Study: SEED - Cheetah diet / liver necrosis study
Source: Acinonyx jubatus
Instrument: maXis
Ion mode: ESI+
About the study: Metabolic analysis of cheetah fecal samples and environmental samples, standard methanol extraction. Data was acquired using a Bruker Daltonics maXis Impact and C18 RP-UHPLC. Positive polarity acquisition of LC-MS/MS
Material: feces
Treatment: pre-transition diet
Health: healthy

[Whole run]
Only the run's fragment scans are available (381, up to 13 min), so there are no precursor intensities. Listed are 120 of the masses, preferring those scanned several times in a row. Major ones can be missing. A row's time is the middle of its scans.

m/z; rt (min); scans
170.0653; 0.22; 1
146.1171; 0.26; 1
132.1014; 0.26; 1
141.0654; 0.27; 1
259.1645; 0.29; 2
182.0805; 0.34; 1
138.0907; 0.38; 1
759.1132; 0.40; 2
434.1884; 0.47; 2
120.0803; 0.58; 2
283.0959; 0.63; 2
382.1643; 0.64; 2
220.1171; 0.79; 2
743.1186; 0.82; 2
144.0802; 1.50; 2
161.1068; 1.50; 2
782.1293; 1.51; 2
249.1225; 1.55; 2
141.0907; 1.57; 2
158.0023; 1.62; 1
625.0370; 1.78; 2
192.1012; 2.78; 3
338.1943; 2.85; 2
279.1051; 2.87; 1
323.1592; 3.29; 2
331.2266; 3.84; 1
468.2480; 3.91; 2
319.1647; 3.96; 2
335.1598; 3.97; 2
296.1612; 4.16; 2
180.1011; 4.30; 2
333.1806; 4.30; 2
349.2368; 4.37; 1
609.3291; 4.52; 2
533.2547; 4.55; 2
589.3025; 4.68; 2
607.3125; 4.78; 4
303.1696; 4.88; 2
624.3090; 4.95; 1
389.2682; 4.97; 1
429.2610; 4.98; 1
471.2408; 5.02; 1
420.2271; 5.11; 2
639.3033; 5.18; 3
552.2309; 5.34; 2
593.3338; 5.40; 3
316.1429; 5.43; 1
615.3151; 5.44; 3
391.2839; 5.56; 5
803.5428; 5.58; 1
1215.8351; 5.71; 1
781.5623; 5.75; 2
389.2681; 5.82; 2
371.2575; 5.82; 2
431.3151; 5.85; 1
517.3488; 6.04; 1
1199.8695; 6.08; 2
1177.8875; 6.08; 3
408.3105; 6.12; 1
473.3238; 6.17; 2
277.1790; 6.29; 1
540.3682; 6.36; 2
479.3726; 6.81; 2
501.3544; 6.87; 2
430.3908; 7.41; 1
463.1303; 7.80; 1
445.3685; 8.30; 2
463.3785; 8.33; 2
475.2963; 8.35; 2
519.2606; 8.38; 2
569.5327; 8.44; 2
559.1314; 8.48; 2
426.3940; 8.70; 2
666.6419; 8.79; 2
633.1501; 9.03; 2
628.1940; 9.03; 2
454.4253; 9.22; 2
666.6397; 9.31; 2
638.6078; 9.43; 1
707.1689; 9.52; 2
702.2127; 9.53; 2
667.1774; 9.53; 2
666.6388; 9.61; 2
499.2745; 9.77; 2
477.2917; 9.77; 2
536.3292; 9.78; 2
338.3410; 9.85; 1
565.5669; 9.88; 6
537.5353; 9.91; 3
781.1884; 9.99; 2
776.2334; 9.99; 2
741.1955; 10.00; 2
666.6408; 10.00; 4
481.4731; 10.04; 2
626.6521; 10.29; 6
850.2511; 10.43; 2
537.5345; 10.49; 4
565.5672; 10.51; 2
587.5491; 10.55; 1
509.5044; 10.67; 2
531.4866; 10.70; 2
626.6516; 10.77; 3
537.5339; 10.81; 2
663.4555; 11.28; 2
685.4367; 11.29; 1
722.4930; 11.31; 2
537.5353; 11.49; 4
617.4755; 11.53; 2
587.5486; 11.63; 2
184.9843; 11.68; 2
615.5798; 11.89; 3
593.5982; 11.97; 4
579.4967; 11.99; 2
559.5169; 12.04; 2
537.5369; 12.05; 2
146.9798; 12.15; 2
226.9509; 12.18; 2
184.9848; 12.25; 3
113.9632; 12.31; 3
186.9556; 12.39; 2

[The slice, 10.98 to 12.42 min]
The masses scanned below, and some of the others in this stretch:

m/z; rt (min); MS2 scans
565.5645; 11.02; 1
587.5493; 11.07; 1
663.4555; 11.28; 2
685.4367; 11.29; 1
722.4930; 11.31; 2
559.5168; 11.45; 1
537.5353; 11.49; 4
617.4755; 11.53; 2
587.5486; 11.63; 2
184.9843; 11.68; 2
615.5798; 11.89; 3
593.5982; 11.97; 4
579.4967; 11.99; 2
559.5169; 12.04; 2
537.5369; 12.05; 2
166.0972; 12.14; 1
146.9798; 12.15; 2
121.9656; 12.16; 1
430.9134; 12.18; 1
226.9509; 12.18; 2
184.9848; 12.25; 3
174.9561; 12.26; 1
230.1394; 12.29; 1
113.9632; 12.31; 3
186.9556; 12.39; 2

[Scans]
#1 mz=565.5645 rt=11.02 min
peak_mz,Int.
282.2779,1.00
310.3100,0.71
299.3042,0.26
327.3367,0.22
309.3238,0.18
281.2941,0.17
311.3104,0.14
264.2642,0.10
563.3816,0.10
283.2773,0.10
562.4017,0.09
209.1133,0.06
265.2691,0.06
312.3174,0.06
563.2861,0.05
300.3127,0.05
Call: [M+H]+ of C36H72N2O2; probably N-[2-(hexadecanoylamino)ethyl]octadecanamide, CCCCCCCCCCCCCCCCCC(=O)NCCNC(=O)CCCCCCCCCCCCCCC or a near isomer. Likely class: Fatty Acyls.
Peak formulas, by exact mass: 327.3367 C20H43N2O+ | 310.3100 C20H40NO+ | 309.3238 C20H41N2+ | 299.3042 C18H39N2O+ | 282.2779 C18H36NO+ | 281.2941 C18H37N2+

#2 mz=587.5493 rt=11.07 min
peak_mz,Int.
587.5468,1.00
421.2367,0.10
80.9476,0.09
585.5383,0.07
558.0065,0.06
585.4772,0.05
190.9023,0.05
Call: Elutes with scan 1, and together they fit one molecule, C36H72N2O2, as [M+H]+ there and [M+Na]+ here. Going by this scan only: Reads as inorganic or metal-containing ion. A better scan would help confirm this.

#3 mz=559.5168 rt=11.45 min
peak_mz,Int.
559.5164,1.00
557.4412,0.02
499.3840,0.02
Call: The ion is C34H68N2NaO2+. Another ion of the same compound would help confirm this.

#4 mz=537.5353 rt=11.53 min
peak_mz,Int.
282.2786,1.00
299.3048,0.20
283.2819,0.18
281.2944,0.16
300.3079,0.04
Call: [M+H]+ of C34H68N2O2; a weak lead is N-[2-(hexadecanoylamino)ethyl]hexadecanamide, CCCCCCCCCCCCCCCC(=O)NCCNC(=O)CCCCCCCCCCCCCCC or something close to it. Likely class: Fatty Acyls.
Peak formulas, by exact mass: 299.3048 C18H39N2O+ | 282.2786 C18H36NO+ | 281.2944 C18H37N2+

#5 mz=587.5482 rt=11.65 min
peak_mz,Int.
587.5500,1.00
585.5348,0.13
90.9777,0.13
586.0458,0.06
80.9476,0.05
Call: Reads as inorganic or metal-containing ion. A better scan would help confirm this.

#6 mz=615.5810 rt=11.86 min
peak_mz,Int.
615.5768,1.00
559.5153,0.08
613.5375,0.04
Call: Reads as inorganic or metal-containing ion. A better scan would help confirm this.

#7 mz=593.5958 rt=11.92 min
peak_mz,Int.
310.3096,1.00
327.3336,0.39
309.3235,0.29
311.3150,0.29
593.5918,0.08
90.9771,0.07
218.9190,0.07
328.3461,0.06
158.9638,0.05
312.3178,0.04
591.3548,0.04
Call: Ion formula probably C38H77N2O2+. This spectrum alone may not be enough to confirm it.
Peak formulas, by exact mass: 593.5918 C38H77N2O2+ (precursor) | 310.3096 C20H40NO+ | 309.3235 C20H41N2+
Chance of each structure for C38H76N2O2 [M+H]+: 45% CCCCCCCCCCCCCCCCCC(=O)NCCNC(=O)CCCCCCCCCCCCCCCCC | 3% N-(2-aminoethyl)-N-octadecanoyloctadecanamide, CCCCCCCCCCCCCCCCCC(=O)N(CCN)C(=O)CCCCCCCCCCCCCCCCC | 52% something else

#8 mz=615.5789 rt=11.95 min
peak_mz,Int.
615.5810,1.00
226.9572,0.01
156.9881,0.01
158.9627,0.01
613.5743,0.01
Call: Reads as inorganic or metal-containing ion. A better scan would help confirm this.

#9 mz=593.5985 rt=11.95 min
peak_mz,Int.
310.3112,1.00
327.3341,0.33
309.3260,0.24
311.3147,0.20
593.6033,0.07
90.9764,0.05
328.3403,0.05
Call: [M+H]+ of C38H76N2O2; probably CCCCCCCCCCCCCCCCCC(=O)NCCNC(=O)CCCCCCCCCCCCCCCCC or a near isomer. Likely class: Fatty Acyls.
Peak formulas, by exact mass: 327.3341 C20H43N2O+ | 310.3112 C20H40NO+ | 309.3260 C20H41N2+

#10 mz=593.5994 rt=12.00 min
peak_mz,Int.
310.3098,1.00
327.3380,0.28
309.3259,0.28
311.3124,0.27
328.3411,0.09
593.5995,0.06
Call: [M+H]+ of C38H76N2O2; probably CCCCCCCCCCCCCCCCCC(=O)NCCNC(=O)CCCCCCCCCCCCCCCCC or a near isomer. Likely class: Fatty Acyls.
Peak formulas, by exact mass: 593.5995 C38H77N2O2+ (precursor) | 327.3380 C20H43N2O+ | 310.3098 C20H40NO+ | 309.3259 C20H41N2+

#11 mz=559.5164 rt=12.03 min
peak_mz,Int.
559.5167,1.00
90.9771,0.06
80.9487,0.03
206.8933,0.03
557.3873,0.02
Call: Reads as inorganic or metal-containing ion. A better scan would help confirm this.

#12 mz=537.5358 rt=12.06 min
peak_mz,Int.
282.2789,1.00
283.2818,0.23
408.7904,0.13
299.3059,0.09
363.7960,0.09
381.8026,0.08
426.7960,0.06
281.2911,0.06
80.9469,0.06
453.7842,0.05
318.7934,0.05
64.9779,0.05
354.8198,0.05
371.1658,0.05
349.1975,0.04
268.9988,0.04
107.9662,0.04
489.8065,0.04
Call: [M+H]+ of C34H68N2O2; a weak lead is N-[2-(hexadecanoylamino)ethyl]hexadecanamide, CCCCCCCCCCCCCCCC(=O)NCCNC(=O)CCCCCCCCCCCCCCC or something close to it. Likely class: Fatty Acyls.
Peak formulas, by exact mass: 299.3059 C18H39N2O+ | 282.2789 C18H36NO+

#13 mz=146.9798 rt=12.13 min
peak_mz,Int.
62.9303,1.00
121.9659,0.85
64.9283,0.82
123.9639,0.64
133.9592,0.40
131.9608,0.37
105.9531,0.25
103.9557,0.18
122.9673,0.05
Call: Reads as inorganic or metal-containing ion.

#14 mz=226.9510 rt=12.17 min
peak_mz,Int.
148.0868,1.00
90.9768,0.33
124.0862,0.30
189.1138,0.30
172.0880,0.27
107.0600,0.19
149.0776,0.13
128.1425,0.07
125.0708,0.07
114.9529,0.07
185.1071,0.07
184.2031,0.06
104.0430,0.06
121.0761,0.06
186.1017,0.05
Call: Reads as salt cluster ion. A better scan would help confirm this.

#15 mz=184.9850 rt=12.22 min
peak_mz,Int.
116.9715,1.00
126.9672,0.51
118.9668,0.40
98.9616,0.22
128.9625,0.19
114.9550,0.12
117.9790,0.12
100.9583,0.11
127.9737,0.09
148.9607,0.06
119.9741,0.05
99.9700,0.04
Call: Reads as inorganic or metal-containing ion.

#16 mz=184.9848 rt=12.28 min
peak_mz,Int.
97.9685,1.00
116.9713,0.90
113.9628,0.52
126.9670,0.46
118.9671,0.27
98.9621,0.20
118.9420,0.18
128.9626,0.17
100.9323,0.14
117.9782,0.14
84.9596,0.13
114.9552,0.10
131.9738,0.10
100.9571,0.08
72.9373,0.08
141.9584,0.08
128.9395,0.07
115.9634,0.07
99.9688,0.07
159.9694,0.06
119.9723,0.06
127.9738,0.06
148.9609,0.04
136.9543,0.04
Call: Reads as inorganic or metal-containing ion.

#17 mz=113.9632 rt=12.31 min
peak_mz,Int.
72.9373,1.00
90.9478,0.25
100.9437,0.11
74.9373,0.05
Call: Reads as inorganic or metal-containing ion.

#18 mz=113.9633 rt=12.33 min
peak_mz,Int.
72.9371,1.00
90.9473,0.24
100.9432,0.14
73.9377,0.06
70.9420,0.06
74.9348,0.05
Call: Reads as inorganic or metal-containing ion.

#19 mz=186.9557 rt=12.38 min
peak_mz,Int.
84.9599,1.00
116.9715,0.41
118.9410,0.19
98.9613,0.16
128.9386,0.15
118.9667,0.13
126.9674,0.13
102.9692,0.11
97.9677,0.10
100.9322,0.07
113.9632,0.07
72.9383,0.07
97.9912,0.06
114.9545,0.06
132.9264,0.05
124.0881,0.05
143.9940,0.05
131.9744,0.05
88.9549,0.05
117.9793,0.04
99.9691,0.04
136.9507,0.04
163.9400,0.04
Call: Reads as inorganic or metal-containing ion.

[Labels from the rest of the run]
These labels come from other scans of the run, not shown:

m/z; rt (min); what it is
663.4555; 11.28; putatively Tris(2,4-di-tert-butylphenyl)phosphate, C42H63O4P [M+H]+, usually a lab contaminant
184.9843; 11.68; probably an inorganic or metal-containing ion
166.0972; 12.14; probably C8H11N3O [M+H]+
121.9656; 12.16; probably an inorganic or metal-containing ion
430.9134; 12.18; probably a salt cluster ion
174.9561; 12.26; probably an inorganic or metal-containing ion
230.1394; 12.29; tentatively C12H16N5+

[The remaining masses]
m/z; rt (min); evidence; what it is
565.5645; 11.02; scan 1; likely N-[2-(hexadecanoylamino)ethyl]octadecanamide or an isomer, C36H72N2O2 [M+H]+, usually a lab contaminant
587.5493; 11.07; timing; probably [M+Na]+ of the molecule that gives 565.5645 (likely N-[2-(hexadecanoylamino)ethyl]octadecanamide or an isomer), usually a lab contaminant
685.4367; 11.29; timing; probably [M+Na]+ of the molecule that gives 663.4555 (putatively Tris(2,4-di-tert-butylphenyl)phosphate), usually a lab contaminant
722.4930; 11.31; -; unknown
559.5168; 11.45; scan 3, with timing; probably [M+Na]+ of the molecule that gives 537.5353 (tentatively N-[2-(hexadecanoylamino)ethyl]hexadecanamide or an isomer), usually a lab contaminant
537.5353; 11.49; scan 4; tentatively N-[2-(hexadecanoylamino)ethyl]hexadecanamide or an isomer, C34H68N2O2 [M+H]+, usually a lab contaminant
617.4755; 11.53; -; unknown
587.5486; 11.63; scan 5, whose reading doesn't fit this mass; unknown
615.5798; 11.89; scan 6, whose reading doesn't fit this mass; unknown
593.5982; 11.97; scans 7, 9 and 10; likely CCCCCCCCCCCCCCCCCC(=O)NCCNC(=O)CCCCCCCCCCCCCCCCC or an isomer, C38H76N2O2 [M+H]+, usually a lab contaminant
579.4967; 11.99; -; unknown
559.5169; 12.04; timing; probably [M+Na]+ of the molecule that gives 537.5369 (tentatively N-[2-(hexadecanoylamino)ethyl]hexadecanamide or an isomer), usually a lab contaminant
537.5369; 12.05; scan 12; tentatively N-[2-(hexadecanoylamino)ethyl]hexadecanamide or an isomer, C34H68N2O2 [M+H]+, usually a lab contaminant
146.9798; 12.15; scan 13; probably an inorganic or metal-containing ion
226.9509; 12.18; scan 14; probably a salt cluster ion
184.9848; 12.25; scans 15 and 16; probably an inorganic or metal-containing ion
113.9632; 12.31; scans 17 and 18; probably an inorganic or metal-containing ion
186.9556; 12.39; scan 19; probably an inorganic or metal-containing ion

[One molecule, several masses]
- At 11.02 min, 2 masses probably come from one molecule, likely N-[2-(hexadecanoylamino)ethyl]octadecanamide or an isomer (C36H72N2O2), usually a lab contaminant: 565.5645 [M+H]+ and 587.5493 [M+Na]+.
- At 11.28 min, 2 masses probably come from one molecule, putatively Tris(2,4-di-tert-butylphenyl)phosphate (C42H63O4P), usually a lab contaminant: 663.4555 [M+H]+ and 685.4367 [M+Na]+.
- At 11.49 min, 2 masses probably come from one molecule, tentatively N-[2-(hexadecanoylamino)ethyl]hexadecanamide or an isomer (C34H68N2O2), usually a lab contaminant: 537.5353 [M+H]+ and 559.5168 [M+Na]+.
- At 12.05 min, 2 masses probably come from one molecule, tentatively N-[2-(hexadecanoylamino)ethyl]hexadecanamide or an isomer (C34H68N2O2), usually a lab contaminant: 537.5369 [M+H]+ and 559.5169 [M+Na]+.